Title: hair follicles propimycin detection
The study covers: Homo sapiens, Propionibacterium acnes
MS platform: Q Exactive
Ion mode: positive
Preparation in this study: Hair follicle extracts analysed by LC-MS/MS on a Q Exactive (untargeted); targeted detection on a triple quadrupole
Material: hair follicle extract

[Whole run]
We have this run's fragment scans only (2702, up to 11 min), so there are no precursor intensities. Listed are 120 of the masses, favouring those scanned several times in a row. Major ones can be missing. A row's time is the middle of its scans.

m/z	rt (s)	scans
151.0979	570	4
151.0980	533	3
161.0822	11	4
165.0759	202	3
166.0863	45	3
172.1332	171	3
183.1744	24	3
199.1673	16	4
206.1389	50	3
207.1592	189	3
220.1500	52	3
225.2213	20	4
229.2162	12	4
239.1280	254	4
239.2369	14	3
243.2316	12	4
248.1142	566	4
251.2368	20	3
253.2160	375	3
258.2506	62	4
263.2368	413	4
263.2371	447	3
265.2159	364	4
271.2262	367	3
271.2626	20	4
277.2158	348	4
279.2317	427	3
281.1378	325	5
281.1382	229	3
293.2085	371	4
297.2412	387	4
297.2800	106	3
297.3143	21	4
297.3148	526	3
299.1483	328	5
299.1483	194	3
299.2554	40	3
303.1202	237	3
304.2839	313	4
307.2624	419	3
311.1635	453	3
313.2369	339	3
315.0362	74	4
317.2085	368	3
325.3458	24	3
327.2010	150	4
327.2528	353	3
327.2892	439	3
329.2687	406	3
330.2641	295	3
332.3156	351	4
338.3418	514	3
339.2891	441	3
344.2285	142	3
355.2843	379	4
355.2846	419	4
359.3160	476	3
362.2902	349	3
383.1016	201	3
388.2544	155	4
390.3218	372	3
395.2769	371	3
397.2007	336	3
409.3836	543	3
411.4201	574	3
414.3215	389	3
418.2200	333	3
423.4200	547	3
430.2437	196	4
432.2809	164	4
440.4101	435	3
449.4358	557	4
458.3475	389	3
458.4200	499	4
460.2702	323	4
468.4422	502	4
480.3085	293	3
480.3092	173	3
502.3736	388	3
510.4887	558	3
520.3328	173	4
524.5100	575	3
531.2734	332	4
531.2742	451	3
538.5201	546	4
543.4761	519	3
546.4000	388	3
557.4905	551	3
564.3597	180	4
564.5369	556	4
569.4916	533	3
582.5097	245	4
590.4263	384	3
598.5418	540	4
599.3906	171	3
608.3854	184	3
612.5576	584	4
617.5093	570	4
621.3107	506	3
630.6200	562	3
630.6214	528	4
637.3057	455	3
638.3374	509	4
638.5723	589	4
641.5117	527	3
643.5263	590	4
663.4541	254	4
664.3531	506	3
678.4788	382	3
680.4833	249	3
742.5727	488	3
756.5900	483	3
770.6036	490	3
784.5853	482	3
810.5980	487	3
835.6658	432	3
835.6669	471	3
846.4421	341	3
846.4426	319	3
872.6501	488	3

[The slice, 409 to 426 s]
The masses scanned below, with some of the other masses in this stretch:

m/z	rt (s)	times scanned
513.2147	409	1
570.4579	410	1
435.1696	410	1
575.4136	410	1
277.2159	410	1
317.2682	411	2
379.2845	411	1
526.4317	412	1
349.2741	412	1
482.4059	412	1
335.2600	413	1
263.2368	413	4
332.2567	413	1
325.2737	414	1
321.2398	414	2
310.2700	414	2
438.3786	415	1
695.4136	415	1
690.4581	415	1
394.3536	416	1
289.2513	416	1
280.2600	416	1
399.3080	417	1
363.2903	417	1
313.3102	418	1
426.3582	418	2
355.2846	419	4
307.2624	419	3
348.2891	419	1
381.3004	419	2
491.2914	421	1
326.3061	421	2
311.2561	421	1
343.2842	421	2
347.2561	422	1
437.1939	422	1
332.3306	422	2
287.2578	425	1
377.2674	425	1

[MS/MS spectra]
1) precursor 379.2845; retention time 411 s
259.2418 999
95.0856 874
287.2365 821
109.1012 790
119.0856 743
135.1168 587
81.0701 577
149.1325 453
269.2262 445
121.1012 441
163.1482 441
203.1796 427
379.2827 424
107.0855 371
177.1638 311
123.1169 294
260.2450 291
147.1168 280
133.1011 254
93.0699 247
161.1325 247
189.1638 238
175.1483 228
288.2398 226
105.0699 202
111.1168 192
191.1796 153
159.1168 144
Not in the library, but it fragments like MG 18:3 offset by +26.0157 = +C2H2. That gives C23H38O4 ([M+H]+). Suggests C2H2 more (two carbons and a double bond). The scaffold is a hypothesis.
Peak formulas, by exact mass:
379.2827: precursor
287.2365: C20H31O+ loss of C3H8O3
269.2262: C20H29+
259.2418: C19H31+
203.1796: C15H23+
191.1796: C14H23+
189.1638: C14H21+
177.1638: C13H21+
175.1483: C13H19+
163.1482: C12H19+
161.1325: C12H17+
159.1168: C12H15+
147.1168: C11H15+
133.1011: C10H13+
119.0856: C9H11+
109.1012: C8H13+
107.0855: C8H11+
105.0699: C8H9+
95.0856: C7H11+
93.0699: C7H9+
81.0701: C6H9+

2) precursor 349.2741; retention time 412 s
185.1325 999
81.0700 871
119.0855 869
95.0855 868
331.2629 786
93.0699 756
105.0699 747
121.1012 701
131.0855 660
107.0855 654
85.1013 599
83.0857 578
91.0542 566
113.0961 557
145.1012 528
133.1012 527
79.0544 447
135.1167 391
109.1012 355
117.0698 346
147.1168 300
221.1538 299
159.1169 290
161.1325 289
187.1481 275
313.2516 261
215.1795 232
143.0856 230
Likely formula C22H36O3 ([M+H]+, ion C22H37O3+). Confidence 0.82.
Peak formulas, by exact mass:
331.2629: C22H35O2+ loss of H2O
313.2516: C22H33O+ loss of 2 H2O
221.1538: C14H21O2+
215.1795: C16H23+
187.1481: C14H19+
185.1325: C14H17+
161.1325: C12H17+
159.1169: C12H15+
147.1168: C11H15+
145.1012: C11H13+
143.0856: C11H11+
133.1012: C10H13+
131.0855: C10H11+
119.0855: C9H11+
117.0698: C9H9+
113.0961: C7H13O+
109.1012: C8H13+
107.0855: C8H11+
105.0699: C8H9+
95.0855: C7H11+
93.0699: C7H9+
91.0542: C7H7+
85.1013: C6H13+
83.0857: C6H11+
81.0700: C6H9+
79.0544: C6H7+

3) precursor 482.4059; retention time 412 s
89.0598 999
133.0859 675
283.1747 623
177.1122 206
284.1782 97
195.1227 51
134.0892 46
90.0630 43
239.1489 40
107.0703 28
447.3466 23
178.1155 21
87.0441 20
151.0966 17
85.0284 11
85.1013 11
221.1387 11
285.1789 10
Likely formula C25H52O7 ([M+NH4]+, ion C25H56NO7+). Confidence 0.88. Class: Organooxygen compounds.
Candidates for C25H52O7 [M+NH4]+, with the chance of each:
CCCCCCCCCCCCCOCCOCCOCCOCCOCCOCCO: 27%
CCCCCCCCCCCC(C)OCCOCCOCCOCCOCCOCCO (in silico): 8%
not listed: 65%
Peak formulas, by exact mass:
283.1747: C12H27O7+
239.1489: C10H23O6+
195.1227: C8H19O5+

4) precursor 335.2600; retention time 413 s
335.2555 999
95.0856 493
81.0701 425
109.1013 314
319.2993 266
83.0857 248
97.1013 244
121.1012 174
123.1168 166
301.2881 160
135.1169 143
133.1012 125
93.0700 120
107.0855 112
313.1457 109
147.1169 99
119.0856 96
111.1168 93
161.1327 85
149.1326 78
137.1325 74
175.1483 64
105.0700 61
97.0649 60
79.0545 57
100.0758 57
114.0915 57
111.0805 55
By mass alone: 161.1327 C12H17+, 147.1169 C11H15+, 137.1325 C10H17+, 133.1012 C10H13+, 119.0856 C9H11+, 114.0915 C6H12NO+, 111.1168 C8H15+, 109.1013 C8H13+, 107.0855 C8H11+, 105.0700 C8H9+, 100.0758 C5H10NO+, 97.1013 C7H13+, 97.0649 C6H9O+, 95.0856 C7H11+, 93.0700 C7H9+, 83.0857 C6H11+, 81.0701 C6H9+, 79.0545 C6H7+. No confident formula. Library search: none.

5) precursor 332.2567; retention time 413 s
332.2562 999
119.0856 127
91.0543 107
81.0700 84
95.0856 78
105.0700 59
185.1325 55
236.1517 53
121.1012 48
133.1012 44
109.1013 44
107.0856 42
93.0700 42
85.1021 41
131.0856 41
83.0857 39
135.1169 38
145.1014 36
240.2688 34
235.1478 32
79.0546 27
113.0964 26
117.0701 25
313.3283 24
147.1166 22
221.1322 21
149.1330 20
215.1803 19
Best ion formula, uncertain: C19H35NNaO2+. Another ion of the same compound would help confirm this. Confidence 0.84.
Peak formulas, by exact mass:
332.2562: precursor
240.2688: C16H34N+ loss of C3HNaO2
215.1803: C16H23+
147.1166: C11H15+
145.1014: C11H13+
133.1012: C10H13+
131.0856: C10H11+
119.0856: C9H11+
117.0701: C9H9+
113.0964: C7H13O+
109.1013: C8H13+
107.0856: C8H11+
105.0700: C8H9+
95.0856: C7H11+
93.0700: C7H9+
91.0543: C7H7+
85.1021: C6H13+
83.0857: C6H11+
81.0700: C6H9+
79.0546: C6H7+

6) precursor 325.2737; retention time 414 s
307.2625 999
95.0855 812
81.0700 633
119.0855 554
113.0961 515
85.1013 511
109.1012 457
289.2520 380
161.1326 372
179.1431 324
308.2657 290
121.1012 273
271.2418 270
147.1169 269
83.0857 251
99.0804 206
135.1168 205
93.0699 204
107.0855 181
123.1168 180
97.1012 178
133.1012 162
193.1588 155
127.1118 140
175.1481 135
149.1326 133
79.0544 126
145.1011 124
The ion is C20H37O3+. Confidence 0.96.
Peak formulas, by exact mass:
307.2625: C20H35O2+ loss of H2O
289.2520: C20H33O+ loss of 2 H2O
271.2418: C20H31+ loss of 3 H2O
193.1588: C13H21O+
179.1431: C12H19O+
175.1481: C13H19+
161.1326: C12H17+
147.1169: C11H15+
145.1011: C11H13+
133.1012: C10H13+
127.1118: C8H15O+
119.0855: C9H11+
113.0961: C7H13O+
109.1012: C8H13+
107.0855: C8H11+
99.0804: C6H11O+
97.1012: C7H13+
95.0855: C7H11+
93.0699: C7H9+
85.1013: C6H13+
83.0857: C6H11+
81.0700: C6H9+
79.0544: C6H7+

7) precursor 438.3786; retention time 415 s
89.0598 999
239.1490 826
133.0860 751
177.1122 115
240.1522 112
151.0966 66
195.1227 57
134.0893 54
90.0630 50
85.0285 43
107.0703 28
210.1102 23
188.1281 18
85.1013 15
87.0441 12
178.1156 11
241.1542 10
Likely formula C23H48O6 ([M+NH4]+, ion C23H52NO6+). Confidence 0.90. Class: Organooxygen compounds.
Candidates for C23H48O6 [M+NH4]+, with the chance of each:
2-[2-[2-[2-(2-tridecoxyethoxy)ethoxy]ethoxy]ethoxy]ethanol, CCCCCCCCCCCCCOCCOCCOCCOCCOCCO: 13%
CCCCCCCCCCCC(C)OCCOCCOCCOCCOCCO (in silico): 8%
CCCCCCCC(CCCCC)OCCOCCOCCOCCOCCO: 3%
not listed: 76%
Peak formulas, by exact mass:
239.1490: C10H23O6+
195.1227: C8H19O5+
151.0966: C6H15O4+
85.0285: C4H5O2+

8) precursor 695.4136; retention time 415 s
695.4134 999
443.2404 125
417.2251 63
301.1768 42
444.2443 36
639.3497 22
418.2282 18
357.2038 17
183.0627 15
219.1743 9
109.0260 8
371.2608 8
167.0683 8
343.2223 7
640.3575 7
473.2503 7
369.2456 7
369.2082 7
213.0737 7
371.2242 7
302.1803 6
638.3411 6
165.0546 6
Likely formula C39H60O9 ([M+Na]+, ion C39H60NaO9+). Confidence 0.95. Class: Benzene and substituted derivatives.
Peak formulas, by exact mass:
695.4134: precursor
639.3497: C35H52NaO9+ loss of C4H8
473.2503: C25H38NaO7+
369.2082: C23H29O4+
357.2038: C20H30NaO4+
301.1768: C17H26NaO3+
219.1743: C15H23O+
213.0737: C8H14NaO5+
183.0627: C7H12NaO4+
167.0683: C7H12NaO3+
165.0546: C9H9O3+
109.0260: C4H6NaO2+

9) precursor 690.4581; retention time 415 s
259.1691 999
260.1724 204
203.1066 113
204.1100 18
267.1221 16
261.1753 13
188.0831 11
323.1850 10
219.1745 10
Appears at about the same time as scan 8, and together they fit one molecule, C39H60O9, as [M+Na]+ there and [M+NH4]+ here. So this ion is probably C39H64NO9+.
Peak formulas, by exact mass:
259.1691: C17H23O2+
203.1066: C13H15O2+

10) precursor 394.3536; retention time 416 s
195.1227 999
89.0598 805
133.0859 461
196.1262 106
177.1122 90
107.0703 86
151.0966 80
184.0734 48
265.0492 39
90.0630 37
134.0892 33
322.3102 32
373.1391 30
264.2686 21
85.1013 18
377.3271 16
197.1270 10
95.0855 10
Likely formula C21H44O5 ([M+NH4]+, ion C21H48NO5+). Confidence 0.98. Class: Organooxygen compounds.
Candidates for C21H44O5 [M+NH4]+, with the chance of each:
2-[2-[2-(2-tridecoxyethoxy)ethoxy]ethoxy]ethanol, CCCCCCCCCCCCCOCCOCCOCCOCCO: 13%
2-[2-[2-(2-tridecan-7-yloxyethoxy)ethoxy]ethoxy]ethanol, CCCCCCC(CCCCCC)OCCOCCOCCOCCO: 6%
CCCCCCCCCCCC(C)OCCOCCOCCOCCO (in silico): 4%
not listed: 77%
Peak formulas, by exact mass:
195.1227: C8H19O5+
151.0966: C6H15O4+
107.0703: C4H11O3+

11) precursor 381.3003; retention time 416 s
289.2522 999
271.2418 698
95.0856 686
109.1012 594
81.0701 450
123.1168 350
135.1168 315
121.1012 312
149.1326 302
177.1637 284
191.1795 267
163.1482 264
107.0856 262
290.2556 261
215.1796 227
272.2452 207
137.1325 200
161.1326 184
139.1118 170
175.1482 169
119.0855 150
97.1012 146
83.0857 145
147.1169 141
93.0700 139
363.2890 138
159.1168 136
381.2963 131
Likely formula C23H40O4 ([M+H]+, ion C23H41O4+). Confidence 0.83.
Peak formulas, by exact mass:
381.2963: precursor
363.2890: C23H39O3+ loss of H2O
289.2522: C20H33O+ loss of C3H8O3
271.2418: C20H31+
191.1795: C14H23+
177.1637: C13H21+
175.1482: C13H19+
163.1482: C12H19+
161.1326: C12H17+
159.1168: C12H15+
147.1169: C11H15+
139.1118: C9H15O+
137.1325: C10H17+
119.0855: C9H11+
109.1012: C8H13+
107.0856: C8H11+
97.1012: C7H13+
95.0856: C7H11+
93.0700: C7H9+
83.0857: C6H11+
81.0701: C6H9+

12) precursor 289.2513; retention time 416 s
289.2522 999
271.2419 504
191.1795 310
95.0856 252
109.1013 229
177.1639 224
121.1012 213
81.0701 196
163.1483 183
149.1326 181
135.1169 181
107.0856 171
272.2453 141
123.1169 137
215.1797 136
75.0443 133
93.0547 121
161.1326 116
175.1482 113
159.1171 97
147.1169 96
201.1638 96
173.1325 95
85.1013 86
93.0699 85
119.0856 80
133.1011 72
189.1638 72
The ion is C20H33O+. May be an in-source fragment. Confidence 1.00.
Peak formulas, by exact mass:
289.2522: precursor
271.2419: C20H31+ loss of H2O
215.1797: C16H23+ loss of C4H10O
201.1638: C15H21+ loss of C5H12O
191.1795: C14H23+ loss of C6H10O
189.1638: C14H21+
177.1639: C13H21+
175.1482: C13H19+
173.1325: C13H17+
163.1483: C12H19+
161.1326: C12H17+
159.1171: C12H15+
147.1169: C11H15+
133.1011: C10H13+
119.0856: C9H11+
109.1013: C8H13+
107.0856: C8H11+
95.0856: C7H11+
93.0699: C7H9+
85.1013: C6H13+
81.0701: C6H9+

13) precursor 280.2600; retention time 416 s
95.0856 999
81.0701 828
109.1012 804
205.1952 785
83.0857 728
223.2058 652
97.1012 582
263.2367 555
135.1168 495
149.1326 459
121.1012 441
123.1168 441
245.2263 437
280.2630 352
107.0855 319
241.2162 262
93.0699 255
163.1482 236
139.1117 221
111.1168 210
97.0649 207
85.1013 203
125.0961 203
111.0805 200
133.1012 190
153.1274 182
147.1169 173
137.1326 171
By mass alone: 85.1013 C6H13+. No confident formula. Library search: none.

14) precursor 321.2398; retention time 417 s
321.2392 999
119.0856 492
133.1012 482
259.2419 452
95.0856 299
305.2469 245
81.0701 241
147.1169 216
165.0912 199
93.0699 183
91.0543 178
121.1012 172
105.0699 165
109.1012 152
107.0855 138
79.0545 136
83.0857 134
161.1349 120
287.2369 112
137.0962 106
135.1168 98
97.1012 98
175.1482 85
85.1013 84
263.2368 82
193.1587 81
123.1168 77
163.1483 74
Likely formula C18H34O3 ([M+Na]+, ion C18H34NaO3+). Another ion of the same compound would help confirm this. Confidence 0.74.
Peak formulas, by exact mass:
321.2392: precursor
263.2368: C18H31O+
193.1587: C13H21O+
175.1482: C13H19+
163.1483: C12H19+
147.1169: C11H15+
137.0962: C9H13O+
133.1012: C10H13+
119.0856: C9H11+
109.1012: C8H13+
107.0855: C8H11+
105.0699: C8H9+
97.1012: C7H13+
95.0856: C7H11+
93.0699: C7H9+
91.0543: C7H7+
85.1013: C6H13+
83.0857: C6H11+
81.0701: C6H9+
79.0545: C6H7+

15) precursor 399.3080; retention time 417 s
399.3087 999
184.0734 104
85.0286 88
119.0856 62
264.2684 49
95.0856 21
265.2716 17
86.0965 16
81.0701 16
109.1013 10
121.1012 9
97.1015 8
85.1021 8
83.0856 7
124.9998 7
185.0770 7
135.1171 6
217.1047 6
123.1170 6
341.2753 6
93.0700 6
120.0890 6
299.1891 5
Appears at about the same time as scan 10, and the two masses fit one molecule, C21H44O5, as [M+NH4]+ there and [M+Na]+ here. Going by this scan only: By mass alone: 119.0856 C9H11+, 109.1013 C8H13+, 97.1015 C7H13+, 95.0856 C7H11+, 93.0700 C7H9+, 86.0965 C5H12N+, 85.0286 C4H5O2+, 83.0856 C6H11+, 81.0701 C6H9+. No confident formula. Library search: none.

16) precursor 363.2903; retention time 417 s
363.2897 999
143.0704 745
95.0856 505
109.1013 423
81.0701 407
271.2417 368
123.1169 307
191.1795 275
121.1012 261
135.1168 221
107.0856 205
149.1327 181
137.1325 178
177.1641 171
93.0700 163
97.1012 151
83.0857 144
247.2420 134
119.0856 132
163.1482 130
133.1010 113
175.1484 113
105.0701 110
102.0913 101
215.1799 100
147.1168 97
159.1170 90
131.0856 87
Appears at about the same time as scan 11, and together they fit one molecule, C23H40O4, as [M+H]+ there and [M+H-H2O]+ here. That would make the ion C23H39O3+.
Peak formulas, by exact mass:
363.2897: precursor
271.2417: C20H31+ loss of C3H8O3
247.2420: C18H31+
215.1799: C16H23+
191.1795: C14H23+
177.1641: C13H21+
175.1484: C13H19+
163.1482: C12H19+
159.1170: C12H15+
147.1168: C11H15+
143.0704: C7H11O3+
137.1325: C10H17+
133.1010: C10H13+
131.0856: C10H11+
119.0856: C9H11+
109.1013: C8H13+
107.0856: C8H11+
105.0701: C8H9+
97.1012: C7H13+
95.0856: C7H11+
93.0700: C7H9+
83.0857: C6H11+
81.0701: C6H9+

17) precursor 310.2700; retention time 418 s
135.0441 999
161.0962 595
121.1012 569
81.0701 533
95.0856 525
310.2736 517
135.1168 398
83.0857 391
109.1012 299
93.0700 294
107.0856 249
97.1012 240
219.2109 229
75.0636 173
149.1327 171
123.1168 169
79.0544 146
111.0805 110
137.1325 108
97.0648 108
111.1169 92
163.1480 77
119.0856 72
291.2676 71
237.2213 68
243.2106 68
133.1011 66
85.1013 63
By mass alone: 109.1012 C8H13+, 107.0856 C8H11+, 97.1012 C7H13+, 95.0856 C7H11+, 93.0700 C7H9+, 85.1013 C6H13+, 83.0857 C6H11+, 81.0701 C6H9+, 79.0544 C6H7+. No confident formula. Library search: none.

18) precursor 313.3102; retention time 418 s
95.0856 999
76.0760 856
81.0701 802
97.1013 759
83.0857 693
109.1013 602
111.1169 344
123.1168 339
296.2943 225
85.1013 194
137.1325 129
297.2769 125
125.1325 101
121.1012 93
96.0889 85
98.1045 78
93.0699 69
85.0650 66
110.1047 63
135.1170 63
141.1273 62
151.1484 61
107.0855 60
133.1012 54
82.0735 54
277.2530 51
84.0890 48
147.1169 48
Likely formula C20H40O2 ([M+H]+, ion C20H41O2+). Confidence 0.81.
Peak formulas, by exact mass:
151.1484: C11H19+
141.1273: C9H17O+
137.1325: C10H17+
125.1325: C9H17+
111.1169: C8H15+
109.1013: C8H13+
107.0855: C8H11+
97.1013: C7H13+
95.0856: C7H11+
93.0699: C7H9+
85.1013: C6H13+
85.0650: C5H9O+
83.0857: C6H11+
81.0701: C6H9+

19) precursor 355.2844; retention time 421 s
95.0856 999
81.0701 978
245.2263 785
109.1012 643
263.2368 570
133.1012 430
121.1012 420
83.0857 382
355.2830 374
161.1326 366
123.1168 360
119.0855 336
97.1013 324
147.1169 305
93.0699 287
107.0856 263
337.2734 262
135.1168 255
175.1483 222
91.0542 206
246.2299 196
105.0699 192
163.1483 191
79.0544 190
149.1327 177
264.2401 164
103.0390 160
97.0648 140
Likely formula C21H38O4 ([M+H]+, ion C21H39O4+). Confidence 0.95.
Peak formulas, by exact mass:
355.2830: precursor
337.2734: C21H37O3+ loss of H2O
263.2368: C18H31O+ loss of C3H8O3
245.2263: C18H29+
175.1483: C13H19+
163.1483: C12H19+
161.1326: C12H17+
147.1169: C11H15+
133.1012: C10H13+
119.0855: C9H11+
109.1012: C8H13+
107.0856: C8H11+
105.0699: C8H9+
103.0390: C4H7O3+
97.1013: C7H13+
97.0648: C6H9O+
95.0856: C7H11+
93.0699: C7H9+
91.0542: C7H7+
83.0857: C6H11+
81.0701: C6H9+
79.0544: C6H7+

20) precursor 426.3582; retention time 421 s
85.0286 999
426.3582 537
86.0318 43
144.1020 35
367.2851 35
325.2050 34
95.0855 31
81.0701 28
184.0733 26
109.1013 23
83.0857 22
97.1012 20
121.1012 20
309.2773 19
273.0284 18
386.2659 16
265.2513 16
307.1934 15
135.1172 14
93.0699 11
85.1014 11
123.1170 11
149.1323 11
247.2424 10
The ion is C25H48NO4+. Confidence 1.00.
Peak formulas, by exact mass:
426.3582: precursor
85.0286: C4H5O2+

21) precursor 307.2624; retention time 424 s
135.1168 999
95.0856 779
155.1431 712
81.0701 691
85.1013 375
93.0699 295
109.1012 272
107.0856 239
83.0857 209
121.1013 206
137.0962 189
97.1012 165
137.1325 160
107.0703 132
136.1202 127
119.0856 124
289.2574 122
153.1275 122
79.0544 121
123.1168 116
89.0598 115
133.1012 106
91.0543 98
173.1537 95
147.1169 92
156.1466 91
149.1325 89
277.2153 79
Tentative: FA 20:3 (C20H34O2, [M+H]+).
Peak formulas, by exact mass:
153.1275: C10H17O+
147.1169: C11H15+
137.1325: C10H17+
137.0962: C9H13O+
133.1012: C10H13+
119.0856: C9H11+
109.1012: C8H13+
107.0856: C8H11+
97.1012: C7H13+
95.0856: C7H11+
93.0699: C7H9+
91.0543: C7H7+
83.0857: C6H11+
81.0701: C6H9+
79.0544: C6H7+

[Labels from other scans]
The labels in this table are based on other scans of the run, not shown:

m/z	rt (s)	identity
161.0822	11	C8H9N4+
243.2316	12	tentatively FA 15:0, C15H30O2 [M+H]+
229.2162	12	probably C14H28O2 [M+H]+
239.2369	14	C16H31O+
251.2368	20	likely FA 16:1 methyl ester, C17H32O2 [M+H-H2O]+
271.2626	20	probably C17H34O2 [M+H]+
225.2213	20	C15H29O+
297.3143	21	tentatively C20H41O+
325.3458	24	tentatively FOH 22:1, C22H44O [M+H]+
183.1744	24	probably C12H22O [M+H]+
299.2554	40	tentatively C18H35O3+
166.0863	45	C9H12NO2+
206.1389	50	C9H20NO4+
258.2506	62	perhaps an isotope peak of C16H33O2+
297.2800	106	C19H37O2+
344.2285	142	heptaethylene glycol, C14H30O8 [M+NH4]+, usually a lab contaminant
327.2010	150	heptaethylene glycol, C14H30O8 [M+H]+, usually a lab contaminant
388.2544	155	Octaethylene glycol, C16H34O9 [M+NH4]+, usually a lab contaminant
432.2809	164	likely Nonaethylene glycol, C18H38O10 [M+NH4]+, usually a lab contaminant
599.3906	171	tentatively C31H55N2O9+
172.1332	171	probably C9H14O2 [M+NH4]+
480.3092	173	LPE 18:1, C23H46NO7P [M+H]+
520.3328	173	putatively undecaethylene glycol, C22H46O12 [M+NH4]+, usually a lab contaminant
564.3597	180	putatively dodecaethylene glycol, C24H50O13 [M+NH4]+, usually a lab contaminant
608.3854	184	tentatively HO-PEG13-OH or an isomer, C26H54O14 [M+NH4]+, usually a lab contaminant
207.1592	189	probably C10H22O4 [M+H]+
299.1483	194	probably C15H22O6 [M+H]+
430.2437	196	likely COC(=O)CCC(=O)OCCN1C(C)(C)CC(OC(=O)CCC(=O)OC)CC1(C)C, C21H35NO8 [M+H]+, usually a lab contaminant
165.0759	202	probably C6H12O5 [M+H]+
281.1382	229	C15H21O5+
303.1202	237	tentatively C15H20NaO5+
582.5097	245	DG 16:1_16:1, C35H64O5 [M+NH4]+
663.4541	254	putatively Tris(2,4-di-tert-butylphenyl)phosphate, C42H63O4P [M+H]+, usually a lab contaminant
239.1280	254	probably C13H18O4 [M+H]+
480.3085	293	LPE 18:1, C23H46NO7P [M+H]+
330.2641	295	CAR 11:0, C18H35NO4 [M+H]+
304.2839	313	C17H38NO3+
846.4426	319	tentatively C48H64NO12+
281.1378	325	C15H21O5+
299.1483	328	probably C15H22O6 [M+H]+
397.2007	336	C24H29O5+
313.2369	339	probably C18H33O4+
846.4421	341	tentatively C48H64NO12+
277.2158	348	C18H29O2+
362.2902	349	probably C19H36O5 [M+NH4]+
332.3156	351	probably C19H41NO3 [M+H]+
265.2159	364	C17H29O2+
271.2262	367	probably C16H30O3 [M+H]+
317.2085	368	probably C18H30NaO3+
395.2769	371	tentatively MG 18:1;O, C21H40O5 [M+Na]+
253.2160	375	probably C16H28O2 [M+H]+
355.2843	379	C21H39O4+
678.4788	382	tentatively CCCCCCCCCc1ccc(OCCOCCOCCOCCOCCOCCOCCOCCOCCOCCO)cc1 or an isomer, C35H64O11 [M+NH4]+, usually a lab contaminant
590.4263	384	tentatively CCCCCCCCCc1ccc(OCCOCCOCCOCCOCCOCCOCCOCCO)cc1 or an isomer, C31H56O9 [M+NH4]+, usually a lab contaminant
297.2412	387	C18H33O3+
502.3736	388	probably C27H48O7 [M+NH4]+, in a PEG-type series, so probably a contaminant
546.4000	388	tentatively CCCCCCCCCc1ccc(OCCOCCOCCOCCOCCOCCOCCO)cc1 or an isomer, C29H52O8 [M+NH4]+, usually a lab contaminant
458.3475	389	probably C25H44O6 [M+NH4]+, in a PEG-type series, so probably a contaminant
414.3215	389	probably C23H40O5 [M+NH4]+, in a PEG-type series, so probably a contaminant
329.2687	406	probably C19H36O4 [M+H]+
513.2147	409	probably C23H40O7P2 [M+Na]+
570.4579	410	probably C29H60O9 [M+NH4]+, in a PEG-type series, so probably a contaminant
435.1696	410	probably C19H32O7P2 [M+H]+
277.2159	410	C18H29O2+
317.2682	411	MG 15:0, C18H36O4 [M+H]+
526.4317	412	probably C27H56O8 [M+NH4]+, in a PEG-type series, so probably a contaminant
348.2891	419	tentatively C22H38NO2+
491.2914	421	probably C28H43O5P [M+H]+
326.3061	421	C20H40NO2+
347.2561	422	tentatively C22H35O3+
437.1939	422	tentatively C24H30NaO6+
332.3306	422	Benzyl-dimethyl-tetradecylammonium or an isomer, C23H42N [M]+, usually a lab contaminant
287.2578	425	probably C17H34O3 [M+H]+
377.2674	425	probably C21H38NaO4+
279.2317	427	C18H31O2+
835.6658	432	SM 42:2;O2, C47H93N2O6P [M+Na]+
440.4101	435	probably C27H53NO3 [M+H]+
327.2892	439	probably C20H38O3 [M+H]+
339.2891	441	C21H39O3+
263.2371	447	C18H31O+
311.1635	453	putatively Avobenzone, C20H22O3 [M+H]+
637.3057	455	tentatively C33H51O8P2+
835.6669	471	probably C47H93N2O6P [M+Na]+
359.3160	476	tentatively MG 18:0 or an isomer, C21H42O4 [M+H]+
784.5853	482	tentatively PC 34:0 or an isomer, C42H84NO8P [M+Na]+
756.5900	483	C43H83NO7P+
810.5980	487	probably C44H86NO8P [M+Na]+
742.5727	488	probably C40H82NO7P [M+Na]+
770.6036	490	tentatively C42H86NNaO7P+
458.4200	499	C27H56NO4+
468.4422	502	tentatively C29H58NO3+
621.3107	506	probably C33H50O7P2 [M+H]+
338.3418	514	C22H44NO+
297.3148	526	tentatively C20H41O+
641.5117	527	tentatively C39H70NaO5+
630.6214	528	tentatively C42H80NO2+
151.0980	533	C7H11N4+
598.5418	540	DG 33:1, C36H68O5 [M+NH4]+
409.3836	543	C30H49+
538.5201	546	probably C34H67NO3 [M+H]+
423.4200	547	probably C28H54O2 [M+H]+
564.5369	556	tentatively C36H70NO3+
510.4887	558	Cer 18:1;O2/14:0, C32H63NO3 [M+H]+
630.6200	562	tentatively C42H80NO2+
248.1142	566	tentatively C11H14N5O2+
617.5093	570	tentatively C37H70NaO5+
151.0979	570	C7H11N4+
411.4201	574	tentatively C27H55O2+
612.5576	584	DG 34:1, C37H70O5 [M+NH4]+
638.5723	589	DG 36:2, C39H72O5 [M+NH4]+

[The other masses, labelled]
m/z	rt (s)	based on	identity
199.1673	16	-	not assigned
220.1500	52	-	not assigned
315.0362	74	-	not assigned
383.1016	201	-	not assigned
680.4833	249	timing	probably [M+NH4]+ of the molecule that gives 663.4541 (putatively Tris(2,4-di-tert-butylphenyl)phosphate), usually a lab contaminant
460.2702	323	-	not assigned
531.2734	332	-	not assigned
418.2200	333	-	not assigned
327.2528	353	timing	probably [M+H-H2O]+ of the molecule that gives 362.2902 (C19H36O5)
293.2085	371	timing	probably [M+Na]+ of the molecule that gives 271.2262 (C16H30O3)
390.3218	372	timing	probably [M+NH4]+ of the molecule that gives 395.2769 (tentatively MG 18:1;O)
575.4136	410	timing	probably [M+Na]+ of the molecule that gives 570.4579 (C29H60O9), in a PEG-type series, so probably a contaminant
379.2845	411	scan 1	probably C23H38O4 [M+H]+
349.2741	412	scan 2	probably C22H36O3 [M+H]+
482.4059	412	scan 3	probably C25H52O7 [M+NH4]+, in a PEG-type series, so probably a contaminant
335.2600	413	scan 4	not assigned
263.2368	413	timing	probably [M+H-2H2O]+ of the molecule that gives 321.2398 (C18H34O3)
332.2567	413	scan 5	tentatively C19H35NNaO2+
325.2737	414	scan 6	C20H37O3+
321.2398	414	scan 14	probably C18H34O3 [M+Na]+
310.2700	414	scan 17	not assigned
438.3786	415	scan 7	probably C23H48O6 [M+NH4]+, in a PEG-type series, so probably a contaminant
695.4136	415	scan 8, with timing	probably [M+Na]+ of the molecule that gives 690.4581 (C39H60O9)
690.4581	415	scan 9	probably C39H60O9 [M+NH4]+
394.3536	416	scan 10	probably C21H44O5 [M+NH4]+, in a PEG-type series, so probably a contaminant
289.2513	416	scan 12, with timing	probably [M+H-H2O]+ of the molecule that gives 307.2624 (tentatively FA 20:3 or an isomer)
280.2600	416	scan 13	not assigned
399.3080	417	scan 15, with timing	probably [M+Na]+ of the molecule that gives 394.3536 (C21H44O5), in a PEG-type series, so probably a contaminant
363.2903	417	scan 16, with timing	probably [M+H-H2O]+ of the molecule that gives 381.3004 (C23H40O4)
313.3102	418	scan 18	probably C20H40O2 [M+H]+
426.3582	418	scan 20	C25H48NO4+
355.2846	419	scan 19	probably C21H38O4 [M+H]+
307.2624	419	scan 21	tentatively FA 20:3 or an isomer, C20H34O2 [M+H]+
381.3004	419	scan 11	probably C23H40O4 [M+H]+
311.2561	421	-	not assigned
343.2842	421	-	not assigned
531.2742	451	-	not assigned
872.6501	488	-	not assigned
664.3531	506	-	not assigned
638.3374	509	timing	probably [M+NH4]+ of the molecule that gives 621.3107 (C33H50O7P2)
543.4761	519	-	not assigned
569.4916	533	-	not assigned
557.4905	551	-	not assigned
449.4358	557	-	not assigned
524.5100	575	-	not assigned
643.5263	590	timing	probably [M+Na]+ of the molecule that gives 638.5723 (DG 36:2)

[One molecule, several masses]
- At 254 s, 2 masses probably come from one molecule, putatively Tris(2,4-di-tert-butylphenyl)phosphate (C42H63O4P), usually a lab contaminant: 663.4541 [M+H]+ and 680.4833 [M+NH4]+.
- At 349 s, 2 masses probably come from one molecule, C19H36O5: 362.2902 [M+NH4]+ and 327.2528 [M+H-H2O]+.
- At 367 s, 2 masses probably come from one molecule, C16H30O3: 271.2262 [M+H]+ and 293.2085 [M+Na]+.
- At 371 s, 2 masses probably come from one molecule, tentatively MG 18:1;O (C21H40O5): 395.2769 [M+Na]+ and 390.3218 [M+NH4]+.
- At 410 s, 2 masses probably come from one molecule, C29H60O9, in a PEG-type series, so probably a contaminant: 570.4579 [M+NH4]+ and 575.4136 [M+Na]+.
- At 414 s, 2 masses probably come from one molecule, C18H34O3: 321.2398 [M+Na]+ and 263.2368 [M+H-2H2O]+.
- At 415 s, 2 masses probably come from one molecule, C39H60O9: 690.4581 [M+NH4]+ and 695.4136 [M+Na]+.
- At 416 s, 2 masses probably come from one molecule, C21H44O5, in a PEG-type series, so probably a contaminant: 394.3536 [M+NH4]+ and 399.3080 [M+Na]+.
- At 419 s, 2 masses probably come from one molecule, tentatively FA 20:3 or an isomer (C20H34O2): 307.2624 [M+H]+ and 289.2513 [M+H-H2O]+.
- At 419 s, 2 masses probably come from one molecule, C23H40O4: 381.3004 [M+H]+ and 363.2903 [M+H-H2O]+.
- At 506 s, 2 masses probably come from one molecule, C33H50O7P2: 621.3107 [M+H]+ and 638.3374 [M+NH4]+.
- At 589 s, 2 masses probably come from one molecule, DG 36:2 (C39H72O5): 638.5723 [M+NH4]+ and 643.5263 [M+Na]+.